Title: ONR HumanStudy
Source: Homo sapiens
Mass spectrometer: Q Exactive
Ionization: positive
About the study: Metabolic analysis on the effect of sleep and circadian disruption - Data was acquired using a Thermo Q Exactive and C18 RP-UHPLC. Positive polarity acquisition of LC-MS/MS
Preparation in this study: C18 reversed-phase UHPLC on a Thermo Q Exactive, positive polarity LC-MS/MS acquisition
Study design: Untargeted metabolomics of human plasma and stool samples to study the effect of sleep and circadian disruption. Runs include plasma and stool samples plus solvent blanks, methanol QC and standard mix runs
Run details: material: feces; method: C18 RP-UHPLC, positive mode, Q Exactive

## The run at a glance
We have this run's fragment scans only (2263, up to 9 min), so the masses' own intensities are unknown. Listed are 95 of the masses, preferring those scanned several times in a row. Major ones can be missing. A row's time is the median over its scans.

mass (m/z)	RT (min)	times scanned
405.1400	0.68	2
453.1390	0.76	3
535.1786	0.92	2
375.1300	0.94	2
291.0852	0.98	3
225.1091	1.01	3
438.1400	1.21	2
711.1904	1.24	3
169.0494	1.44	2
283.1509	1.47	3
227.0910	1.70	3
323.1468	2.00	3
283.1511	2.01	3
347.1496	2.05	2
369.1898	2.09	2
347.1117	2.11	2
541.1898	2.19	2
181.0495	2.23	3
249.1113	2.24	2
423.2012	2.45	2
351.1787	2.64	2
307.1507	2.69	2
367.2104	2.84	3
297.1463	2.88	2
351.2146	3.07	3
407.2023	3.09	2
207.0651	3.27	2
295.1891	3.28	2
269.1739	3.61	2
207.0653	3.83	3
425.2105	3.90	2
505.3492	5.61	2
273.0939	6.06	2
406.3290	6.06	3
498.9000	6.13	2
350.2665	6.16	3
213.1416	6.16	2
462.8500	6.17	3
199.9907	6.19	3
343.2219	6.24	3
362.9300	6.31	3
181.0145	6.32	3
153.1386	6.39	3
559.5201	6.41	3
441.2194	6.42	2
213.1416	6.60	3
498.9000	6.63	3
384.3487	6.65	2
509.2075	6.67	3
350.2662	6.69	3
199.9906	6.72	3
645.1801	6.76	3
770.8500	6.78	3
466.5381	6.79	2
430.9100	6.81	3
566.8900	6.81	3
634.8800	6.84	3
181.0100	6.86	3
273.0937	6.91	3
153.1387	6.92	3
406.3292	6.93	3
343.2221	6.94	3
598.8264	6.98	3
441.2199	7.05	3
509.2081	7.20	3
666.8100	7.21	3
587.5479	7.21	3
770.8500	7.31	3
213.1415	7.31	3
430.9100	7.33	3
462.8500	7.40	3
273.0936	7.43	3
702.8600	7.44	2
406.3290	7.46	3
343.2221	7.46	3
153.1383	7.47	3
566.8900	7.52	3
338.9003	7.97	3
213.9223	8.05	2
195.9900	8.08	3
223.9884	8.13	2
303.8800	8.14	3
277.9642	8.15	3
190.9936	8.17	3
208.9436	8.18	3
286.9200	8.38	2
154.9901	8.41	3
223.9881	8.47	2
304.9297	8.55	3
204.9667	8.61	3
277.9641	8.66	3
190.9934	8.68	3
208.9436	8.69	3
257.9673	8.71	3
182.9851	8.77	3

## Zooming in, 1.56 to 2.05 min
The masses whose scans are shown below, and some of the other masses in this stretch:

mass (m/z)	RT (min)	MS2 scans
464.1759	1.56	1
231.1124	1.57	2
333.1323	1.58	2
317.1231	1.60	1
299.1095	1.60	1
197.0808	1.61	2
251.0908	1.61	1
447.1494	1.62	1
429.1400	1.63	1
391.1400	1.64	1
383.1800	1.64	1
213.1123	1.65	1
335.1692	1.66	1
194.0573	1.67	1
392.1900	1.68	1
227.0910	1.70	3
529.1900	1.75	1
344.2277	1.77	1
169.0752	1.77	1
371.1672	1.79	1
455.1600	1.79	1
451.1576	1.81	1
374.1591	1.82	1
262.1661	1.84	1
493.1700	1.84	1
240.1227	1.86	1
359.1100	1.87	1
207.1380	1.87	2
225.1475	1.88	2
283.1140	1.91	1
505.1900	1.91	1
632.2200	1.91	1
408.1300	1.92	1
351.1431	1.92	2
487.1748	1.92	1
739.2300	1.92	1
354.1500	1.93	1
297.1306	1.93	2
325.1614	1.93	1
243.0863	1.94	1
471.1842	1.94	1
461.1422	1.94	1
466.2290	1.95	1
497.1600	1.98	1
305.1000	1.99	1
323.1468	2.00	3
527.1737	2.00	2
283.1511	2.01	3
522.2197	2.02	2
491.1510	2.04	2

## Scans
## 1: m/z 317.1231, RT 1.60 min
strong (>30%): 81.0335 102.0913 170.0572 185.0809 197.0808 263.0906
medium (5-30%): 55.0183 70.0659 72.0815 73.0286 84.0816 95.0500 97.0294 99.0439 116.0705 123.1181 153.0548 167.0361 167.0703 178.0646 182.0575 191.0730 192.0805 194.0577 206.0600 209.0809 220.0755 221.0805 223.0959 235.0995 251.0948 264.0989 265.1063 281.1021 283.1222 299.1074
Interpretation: Mass differences fit 2 H2O to 281.1021, 3 H2O to 263.0906, C5H8O4 to 185.0809. Small ions: 153.0548 C8H9O3+, 116.0705 C5H10NO2+, 97.0294 C5H5O2+, 95.0500 C6H7O+, 84.0816 C5H10N+, 73.0286 C3H5O2+, 72.0815 C4H10N+, 70.0659 C4H8N+, 55.0183 C3H3O+. Possible markers: 84.0816 (lysine or pipecolate immonium), 70.0659 (proline immonium).

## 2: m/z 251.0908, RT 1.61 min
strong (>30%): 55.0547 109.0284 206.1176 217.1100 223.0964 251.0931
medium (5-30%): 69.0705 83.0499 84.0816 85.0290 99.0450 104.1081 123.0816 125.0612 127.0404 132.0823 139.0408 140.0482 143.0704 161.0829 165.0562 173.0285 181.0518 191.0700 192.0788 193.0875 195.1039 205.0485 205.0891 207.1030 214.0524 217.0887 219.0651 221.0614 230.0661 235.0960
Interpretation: Mass differences fit CO to 223.0964, CH4O to 219.0651, C2H6O to 205.0485, C2H4O2 to 191.0700. Small ions: 99.0450 C5H7O2+, 85.0290 C4H5O2+, 84.0816 C5H10N+, 83.0499 C5H7O+, 69.0705 C5H9+, 55.0547 C4H7+. Possible markers: 84.0816 (lysine or pipecolate immonium).

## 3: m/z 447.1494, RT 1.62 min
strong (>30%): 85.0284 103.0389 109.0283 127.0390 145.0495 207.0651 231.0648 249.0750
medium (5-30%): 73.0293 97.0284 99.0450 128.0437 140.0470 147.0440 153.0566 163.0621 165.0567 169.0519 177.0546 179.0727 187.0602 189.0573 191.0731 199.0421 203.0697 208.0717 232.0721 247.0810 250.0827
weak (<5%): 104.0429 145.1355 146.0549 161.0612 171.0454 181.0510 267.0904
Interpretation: Tentatively COc1cc(OC2OC(COC(=O)CC(C)(O)CC(=O)O)C(O)C(O)C2O)ccc1O or a related isomer (C19H26O12, [M+H]+). Confidence 0.51.
Peak formulas, by exact mass: 249.0750: C13H13O5+ | 247.0810: C10H15O7+ | 231.0648: C13H11O4+ | 207.0651: C11H11O4+ | 203.0697: C12H11O3+ | 187.0602: C8H11O5+ | 177.0546: C10H9O3+ | 147.0440: C9H7O2+ | 145.0495: C6H9O4+ | 127.0390: C6H7O3+ | 109.0283: C6H5O2+ | 103.0389: C4H7O3+ | 99.0450: C5H7O2+ | 97.0284: C5H5O2+ | 85.0284: C4H5O2+ | 73.0293: C3H5O2+
Chance of each structure for C19H26O12 [M+H]+: COc1cc(OC2OC(COC(=O)CC(C)(O)CC(=O)O)C(O)C(O)C2O)ccc1O, p=0.23 | none of these, p=0.77

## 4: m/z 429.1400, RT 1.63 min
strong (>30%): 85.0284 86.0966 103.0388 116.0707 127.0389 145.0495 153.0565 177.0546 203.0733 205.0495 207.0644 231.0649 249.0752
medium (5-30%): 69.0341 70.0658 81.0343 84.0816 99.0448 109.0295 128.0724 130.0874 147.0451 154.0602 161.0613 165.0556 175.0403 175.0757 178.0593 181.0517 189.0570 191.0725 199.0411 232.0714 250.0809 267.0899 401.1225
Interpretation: Comes out with scan 3, and the two masses fit one molecule, C19H26O12, as [M+H]+ there and [M+H-H2O]+ here. Going by this scan only: Mass differences fit C6H12O6 to 249.0752. Small ions: 116.0707 C5H10NO2+, 103.0388 C4H7O3+, 99.0448 C5H7O2+, 86.0966 C5H12N+, 85.0284 C4H5O2+, 84.0816 C5H10N+, 81.0343 C5H5O+, 70.0658 C4H8N+, 69.0341 C4H5O+. Possible markers: 86.0966 (leucine or isoleucine immonium), 84.0816 (lysine or pipecolate immonium), 70.0658 (proline immonium). Ranked ion formulas (unconfirmed): C20H21N4O7+ 0.14.

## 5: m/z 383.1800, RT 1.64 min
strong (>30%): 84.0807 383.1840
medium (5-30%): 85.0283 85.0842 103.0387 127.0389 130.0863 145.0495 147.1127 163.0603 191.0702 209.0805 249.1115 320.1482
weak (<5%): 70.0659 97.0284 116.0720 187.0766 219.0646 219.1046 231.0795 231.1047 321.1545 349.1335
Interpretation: Ion formula probably C18H27N2O7+. Confidence 0.72. Class: Carboxylic acids and derivatives.
Peak formulas, by exact mass: 383.1840: C18H27N2O7+ (precursor) | 320.1482: C17H22NO5+ | 249.1115: C14H17O4+ | 219.0646: C12H11O4+ | 209.0805: C11H13O4+ | 191.0702: C11H11O3+ | 163.0603: C6H11O5+ | 147.1127: C6H15N2O2+ | 145.0495: C6H9O4+ | 130.0863: C6H12NO2+ | 127.0389: C6H7O3+ | 103.0387: C4H7O3+ | 97.0284: C5H5O2+ | 85.0283: C4H5O2+ | 84.0807: C5H10N+

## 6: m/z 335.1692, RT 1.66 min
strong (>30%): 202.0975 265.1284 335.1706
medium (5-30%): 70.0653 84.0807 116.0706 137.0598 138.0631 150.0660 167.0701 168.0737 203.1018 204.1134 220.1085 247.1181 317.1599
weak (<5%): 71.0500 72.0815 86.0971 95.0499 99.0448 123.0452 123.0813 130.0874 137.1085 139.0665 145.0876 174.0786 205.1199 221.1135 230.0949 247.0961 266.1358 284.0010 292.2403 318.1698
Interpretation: Mass differences fit H2O to 317.1599. Small ions: 116.0706 C5H10NO2+, 95.0499 C6H7O+, 86.0971 C5H12N+, 84.0807 C5H10N+, 72.0815 C4H10N+, 71.0500 C4H7O+, 70.0653 C4H8N+. Possible markers: 70.0653 (proline immonium).

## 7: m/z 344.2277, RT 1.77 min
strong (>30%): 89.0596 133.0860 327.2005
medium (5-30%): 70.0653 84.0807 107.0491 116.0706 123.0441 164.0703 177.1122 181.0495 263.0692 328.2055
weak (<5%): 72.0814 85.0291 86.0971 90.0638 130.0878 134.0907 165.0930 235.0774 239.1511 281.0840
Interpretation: Tentatively heptaethylene glycol, OCCOCCOCCOCCOCCOCCOCCO (C14H30O8, [M+NH4]+). Confidence 0.63.
Peak formulas, by exact mass: 327.2005: C14H31O8+ | 177.1122: C8H17O4+ | 164.0703: C9H10NO2+ | 133.0860: C6H13O3+ | 123.0441: C7H7O2+ | 107.0491: C7H7O+ | 89.0596: C4H9O2+ | 85.0291: C4H5O2+
Chance of each structure for C14H30O8 [M+NH4]+: heptaethylene glycol, OCCOCCOCCOCCOCCOCCOCCO, p=0.63 | none of these, p=0.37

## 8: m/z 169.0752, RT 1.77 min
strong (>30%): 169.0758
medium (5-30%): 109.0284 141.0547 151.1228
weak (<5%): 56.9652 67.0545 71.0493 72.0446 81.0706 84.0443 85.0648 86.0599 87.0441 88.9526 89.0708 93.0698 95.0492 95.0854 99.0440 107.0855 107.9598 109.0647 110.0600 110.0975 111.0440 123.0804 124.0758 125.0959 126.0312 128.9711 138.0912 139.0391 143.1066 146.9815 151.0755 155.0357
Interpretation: Small ions: 93.0698 C7H9+, 89.0708 C3H9N2O+, 67.0545 C5H7+.

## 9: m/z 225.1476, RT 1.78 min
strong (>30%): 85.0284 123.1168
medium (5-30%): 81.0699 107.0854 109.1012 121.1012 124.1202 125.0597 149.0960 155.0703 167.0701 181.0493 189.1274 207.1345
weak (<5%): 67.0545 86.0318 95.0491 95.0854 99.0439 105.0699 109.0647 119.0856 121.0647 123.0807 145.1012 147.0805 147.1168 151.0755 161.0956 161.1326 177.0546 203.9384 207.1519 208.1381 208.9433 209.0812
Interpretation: Ion C13H21O3+, likely [M+H]+ of C13H20O3; structure open. Confidence 0.90.
Peak formulas, by exact mass: 189.1274: C13H17O+ | 167.0701: C9H11O3+ | 155.0703: C8H11O3+ | 149.0960: C10H13O+ | 147.1168: C11H15+ | 125.0597: C7H9O2+ | 123.1168: C9H15+ | 121.1012: C9H13+ | 109.1012: C8H13+ | 107.0854: C8H11+ | 95.0854: C7H11+ | 95.0491: C6H7O+ | 85.0284: C4H5O2+ | 81.0699: C6H9+

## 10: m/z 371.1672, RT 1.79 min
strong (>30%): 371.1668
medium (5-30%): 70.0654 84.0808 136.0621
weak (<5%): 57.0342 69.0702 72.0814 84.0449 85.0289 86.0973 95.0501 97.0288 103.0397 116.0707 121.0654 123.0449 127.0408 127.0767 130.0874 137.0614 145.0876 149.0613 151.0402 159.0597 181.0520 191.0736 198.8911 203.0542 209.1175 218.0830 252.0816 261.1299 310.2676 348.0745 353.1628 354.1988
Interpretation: Comes out with scan 7, and the two masses fit one molecule, C14H30O8, as [M+NH4]+ there and [M+2Na-H]+ here. Going by this scan only: Small ions: 123.0449 C7H7O2+, 121.0654 C8H9O+, 116.0707 C5H10NO2+, 103.0397 C4H7O3+, 97.0288 C5H5O2+, 95.0501 C6H7O+, 86.0973 C5H12N+, 85.0289 C4H5O2+, 84.0808 C5H10N+, 84.0449 C4H6NO+, 72.0814 C4H10N+, 70.0654 C4H8N+, 69.0702 C5H9+, 57.0342 C3H5O+. Possible markers: 86.0973 (leucine or isoleucine immonium), 84.0808 (lysine or pipecolate immonium), 70.0654 (proline immonium).

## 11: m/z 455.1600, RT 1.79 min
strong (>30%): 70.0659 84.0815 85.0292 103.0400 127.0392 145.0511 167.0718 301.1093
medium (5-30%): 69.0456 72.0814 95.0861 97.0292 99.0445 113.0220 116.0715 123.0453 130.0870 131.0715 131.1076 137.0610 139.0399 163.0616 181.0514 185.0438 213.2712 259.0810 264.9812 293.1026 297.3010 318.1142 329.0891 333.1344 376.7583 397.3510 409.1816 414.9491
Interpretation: Small ions: 139.0399 C7H7O3+, 131.1076 C7H15O2+, 130.0870 C6H12NO2+, 127.0392 C6H7O3+, 116.0715 C5H10NO2+, 99.0445 C5H7O2+, 97.0292 C5H5O2+, 95.0861 C7H11+, 85.0292 C4H5O2+, 84.0815 C5H10N+, 72.0814 C4H10N+, 70.0659 C4H8N+, 69.0456 C3H5N2+. Possible markers: 84.0815 (lysine or pipecolate immonium), 70.0659 (proline immonium).

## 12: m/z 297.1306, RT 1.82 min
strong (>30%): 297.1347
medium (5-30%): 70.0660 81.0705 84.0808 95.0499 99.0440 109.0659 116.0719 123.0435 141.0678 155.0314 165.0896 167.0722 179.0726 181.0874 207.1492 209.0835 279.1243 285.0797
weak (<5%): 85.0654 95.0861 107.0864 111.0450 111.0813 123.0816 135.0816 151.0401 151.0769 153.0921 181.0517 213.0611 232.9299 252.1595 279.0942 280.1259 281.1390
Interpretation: Mass differences fit C5H8O4 to 165.0896. Small ions: 111.0813 C7H11O+, 107.0864 C8H11+, 95.0861 C7H11+, 95.0499 C6H7O+, 85.0654 C5H9O+, 84.0808 C5H10N+, 81.0705 C6H9+, 70.0660 C4H8N+. Possible markers: 84.0808 (lysine or pipecolate immonium), 70.0660 (proline immonium).

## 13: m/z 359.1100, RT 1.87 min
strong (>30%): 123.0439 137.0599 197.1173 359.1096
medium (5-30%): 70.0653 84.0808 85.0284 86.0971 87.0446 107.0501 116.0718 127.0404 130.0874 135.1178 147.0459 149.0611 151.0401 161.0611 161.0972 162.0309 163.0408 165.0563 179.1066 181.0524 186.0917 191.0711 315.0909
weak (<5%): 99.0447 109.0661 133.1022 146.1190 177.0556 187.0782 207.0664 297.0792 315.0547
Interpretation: Small ions: 135.1178 C10H15+, 107.0501 C7H7O+, 99.0447 C5H7O2+, 87.0446 C4H7O2+, 86.0971 C5H12N+, 85.0284 C4H5O2+, 84.0808 C5H10N+, 70.0653 C4H8N+. Possible markers: 86.0971 (leucine or isoleucine immonium), 84.0808 (lysine or pipecolate immonium), 70.0653 (proline immonium).

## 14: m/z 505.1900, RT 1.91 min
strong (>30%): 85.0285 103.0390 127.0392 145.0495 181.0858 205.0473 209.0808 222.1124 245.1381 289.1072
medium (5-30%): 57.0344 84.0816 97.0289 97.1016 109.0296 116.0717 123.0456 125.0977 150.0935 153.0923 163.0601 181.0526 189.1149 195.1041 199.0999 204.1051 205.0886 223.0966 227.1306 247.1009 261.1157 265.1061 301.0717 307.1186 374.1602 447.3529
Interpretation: Mass differences fit C12H20O10 to 181.0858. Small ions: 127.0392 C6H7O3+, 103.0390 C4H7O3+, 97.1016 C7H13+, 97.0289 C5H5O2+, 85.0285 C4H5O2+, 84.0816 C5H10N+, 57.0344 C3H5O+.

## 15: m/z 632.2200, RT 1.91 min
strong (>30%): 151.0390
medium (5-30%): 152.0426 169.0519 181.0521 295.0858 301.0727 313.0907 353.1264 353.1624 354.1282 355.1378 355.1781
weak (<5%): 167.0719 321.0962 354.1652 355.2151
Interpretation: Ion formula probably C27H38NO16+. Confidence 0.58.
Peak formulas, by exact mass: 355.1781: C21H25NO4+• | 355.1378: C17H23O8+ | 313.0907: C14H17O8+ | 169.0519: C11H7NO+• | 151.0390: C8H7O3+
Chance of each structure for C27H34O16 [M+NH4]+: COc1cc(OC2OC(COC(=O)c3ccc(O)c(OC)c3)C(OC3OC(CO)C(O)C(O)C3O)C(O)C2O)ccc1O, p=0.14 | none of these, p=0.86

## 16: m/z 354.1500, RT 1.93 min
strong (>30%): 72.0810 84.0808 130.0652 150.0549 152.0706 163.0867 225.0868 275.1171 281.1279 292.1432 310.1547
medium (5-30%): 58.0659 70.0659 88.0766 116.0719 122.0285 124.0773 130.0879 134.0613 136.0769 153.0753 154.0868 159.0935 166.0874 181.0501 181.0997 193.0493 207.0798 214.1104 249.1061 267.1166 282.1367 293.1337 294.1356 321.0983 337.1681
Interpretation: Small ions: 154.0868 C8H12NO2+, 130.0652 C9H8N+, 88.0766 C4H10NO+, 84.0808 C5H10N+, 72.0810 C4H10N+, 70.0659 C4H8N+, 58.0659 C3H8N+. Possible markers: 130.0652 (indole methylene), 84.0808 (lysine or pipecolate immonium), 70.0659 (proline immonium).

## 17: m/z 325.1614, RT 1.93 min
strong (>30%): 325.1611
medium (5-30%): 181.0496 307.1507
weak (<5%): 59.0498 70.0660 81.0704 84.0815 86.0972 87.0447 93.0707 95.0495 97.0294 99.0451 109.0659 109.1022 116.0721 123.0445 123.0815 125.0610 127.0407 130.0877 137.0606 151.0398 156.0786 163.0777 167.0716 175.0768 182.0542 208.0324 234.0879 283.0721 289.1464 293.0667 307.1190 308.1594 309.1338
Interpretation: Mass differences fit H2O to 307.1507. Small ions: 123.0445 C7H7O2+, 97.0294 C5H5O2+, 95.0495 C6H7O+, 93.0707 C7H9+, 87.0447 C4H7O2+, 86.0972 C5H12N+, 84.0815 C5H10N+, 81.0704 C6H9+, 70.0660 C4H8N+, 59.0498 C3H7O+. Possible markers: 84.0815 (lysine or pipecolate immonium), 70.0660 (proline immonium).

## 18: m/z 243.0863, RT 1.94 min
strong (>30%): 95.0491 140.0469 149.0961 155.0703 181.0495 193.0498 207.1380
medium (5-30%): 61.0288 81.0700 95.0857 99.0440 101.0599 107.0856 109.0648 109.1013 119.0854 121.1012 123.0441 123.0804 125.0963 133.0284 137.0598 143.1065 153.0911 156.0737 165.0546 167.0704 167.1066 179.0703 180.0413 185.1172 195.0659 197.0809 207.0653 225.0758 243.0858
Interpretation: Tentatively 2,3-dihydroxy-1-(4-hydroxy-3,5-dimethoxyphenyl)propan-1-one, COc1cc(C(=O)C(O)CO)cc(OC)c1O (C11H14O6, [M+H]+). Confidence 0.59.
Peak formulas, by exact mass: 243.0858: C11H15O6+ (precursor) | 225.0758: C11H13O5+ | 207.0653: C11H11O4+ | 197.0809: C10H13O4+ | 195.0659: C10H11O4+ | 193.0498: C10H9O4+ | 181.0495: C9H9O4+ | 180.0413: C9H8O4+• | 179.0703: C10H11O3+ | 167.0704: C9H11O3+ | 165.0546: C9H9O3+ | 155.0703: C8H11O3+ | 153.0911: C9H13O2+ | 143.1065: C8H15O2+ | 140.0469: C7H8O3+• | 137.0598: C8H9O2+ | 133.0284: C8H5O2+ | 125.0963: C8H13O+ | 123.0804: C8H11O+ | 123.0441: C7H7O2+ | 121.1012: C9H13+ | 119.0854: C9H11+ | 109.1013: C8H13+ | 109.0648: C7H9O+ | 107.0856: C8H11+ | 101.0599: C5H9O2+ | 99.0440: C5H7O2+ | 95.0857: C7H11+ | 95.0491: C6H7O+ | 81.0700: C6H9+ | 61.0288: C2H5O2+
Chance of each structure for C11H14O6 [M+H]+: 2,3-dihydroxy-1-(4-hydroxy-3,5-dimethoxyphenyl)propan-1-one, COc1cc(C(=O)C(O)CO)cc(OC)c1O, p=0.59 | methyl 2-hydroxy-2-(4-hydroxy-3,5-dimethoxyphenyl)acetate, COC(=O)C(O)c1cc(OC)c(O)c(OC)c1, p=0.03 | none of these, p=0.38

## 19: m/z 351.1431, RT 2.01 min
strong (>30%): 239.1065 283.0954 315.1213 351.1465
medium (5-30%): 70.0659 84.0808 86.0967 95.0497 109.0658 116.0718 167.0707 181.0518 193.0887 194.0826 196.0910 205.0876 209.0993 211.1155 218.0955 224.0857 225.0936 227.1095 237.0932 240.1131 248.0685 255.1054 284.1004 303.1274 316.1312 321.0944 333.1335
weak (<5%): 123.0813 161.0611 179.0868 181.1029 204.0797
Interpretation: Mass differences fit H2O to 333.1335, 2 H2O to 315.1213. Small ions: 123.0813 C8H11O+, 95.0497 C6H7O+, 86.0967 C5H12N+, 84.0808 C5H10N+, 70.0659 C4H8N+. Possible markers: 84.0808 (lysine or pipecolate immonium).

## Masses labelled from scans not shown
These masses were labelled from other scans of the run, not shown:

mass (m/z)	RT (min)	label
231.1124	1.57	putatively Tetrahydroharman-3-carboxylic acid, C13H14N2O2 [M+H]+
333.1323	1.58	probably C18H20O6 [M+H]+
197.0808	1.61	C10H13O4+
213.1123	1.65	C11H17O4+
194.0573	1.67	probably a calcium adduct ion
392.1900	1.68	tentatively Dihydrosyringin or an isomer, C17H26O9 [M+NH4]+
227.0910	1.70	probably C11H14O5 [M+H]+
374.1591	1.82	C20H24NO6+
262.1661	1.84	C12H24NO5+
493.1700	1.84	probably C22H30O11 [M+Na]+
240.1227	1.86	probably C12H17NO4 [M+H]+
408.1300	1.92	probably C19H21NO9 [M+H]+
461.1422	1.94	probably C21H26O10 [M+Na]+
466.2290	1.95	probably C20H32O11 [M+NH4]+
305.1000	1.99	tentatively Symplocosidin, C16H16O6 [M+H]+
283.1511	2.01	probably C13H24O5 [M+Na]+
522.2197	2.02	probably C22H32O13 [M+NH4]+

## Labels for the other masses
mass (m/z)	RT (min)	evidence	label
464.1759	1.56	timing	probably [M+NH4]+ of the molecule that gives 447.1494 (C19H26O12)
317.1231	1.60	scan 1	unknown
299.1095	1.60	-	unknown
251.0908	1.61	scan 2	unknown
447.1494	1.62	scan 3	tentatively COc1cc(OC2OC(COC(=O)CC(C)(O)CC(=O)O)C(O)C(O)C2O)ccc1O or an isomer, C19H26O12 [M+H]+
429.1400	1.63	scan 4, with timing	probably [M+H-H2O]+ of the molecule that gives 447.1494 (C19H26O12)
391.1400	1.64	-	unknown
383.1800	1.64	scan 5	tentatively C18H27N2O7+
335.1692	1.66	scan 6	unknown
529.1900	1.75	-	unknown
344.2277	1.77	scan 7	tentatively heptaethylene glycol, C14H30O8 [M+NH4]+, usually a lab contaminant
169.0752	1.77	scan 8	unknown
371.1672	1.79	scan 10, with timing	probably [M+2Na-H]+ of the molecule that gives 344.2277 (tentatively heptaethylene glycol), usually a lab contaminant
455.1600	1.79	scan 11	unknown
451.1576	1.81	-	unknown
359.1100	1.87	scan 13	unknown
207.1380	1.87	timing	probably [M+H-H2O]+ of the molecule that gives 225.1475 (C13H20O3)
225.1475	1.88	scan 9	probably C13H20O3 [M+H]+
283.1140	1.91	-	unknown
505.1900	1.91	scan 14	unknown
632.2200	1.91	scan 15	tentatively C27H38NO16+
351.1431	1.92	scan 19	unknown
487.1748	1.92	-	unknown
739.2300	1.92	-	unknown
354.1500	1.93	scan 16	unknown
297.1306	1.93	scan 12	unknown
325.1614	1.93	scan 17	unknown
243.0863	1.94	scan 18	tentatively 2,3-dihydroxy-1-(4-hydroxy-3,5-dimethoxyphenyl)propan-1-one, C11H14O6 [M+H]+
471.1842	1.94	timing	probably [M+Na]+ of the molecule that gives 466.2290 (C20H32O11)
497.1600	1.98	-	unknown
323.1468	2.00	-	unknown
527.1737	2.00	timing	probably [M+Na]+ of the molecule that gives 522.2197 (C22H32O13)
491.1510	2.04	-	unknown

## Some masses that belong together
- At 1.62 min, 3 masses probably come from one molecule, tentatively COc1cc(OC2OC(COC(=O)CC(C)(O)CC(=O)O)C(O)C(O)C2O)ccc1O or an isomer (C19H26O12): 447.1494 [M+H]+, 464.1759 [M+NH4]+ and 429.1400 [M+H-H2O]+.
- At 1.77 min, 2 masses probably come from one molecule, tentatively heptaethylene glycol (C14H30O8), usually a lab contaminant: 344.2277 [M+NH4]+ and 371.1672 [M+2Na-H]+.
- At 1.88 min, 2 masses probably come from one molecule, C13H20O3: 225.1475 [M+H]+ and 207.1380 [M+H-H2O]+.
- At 1.95 min, 2 masses probably come from one molecule, C20H32O11: 466.2290 [M+NH4]+ and 471.1842 [M+Na]+.
- At 2.02 min, 2 masses probably come from one molecule, C22H32O13: 522.2197 [M+NH4]+ and 527.1737 [M+Na]+.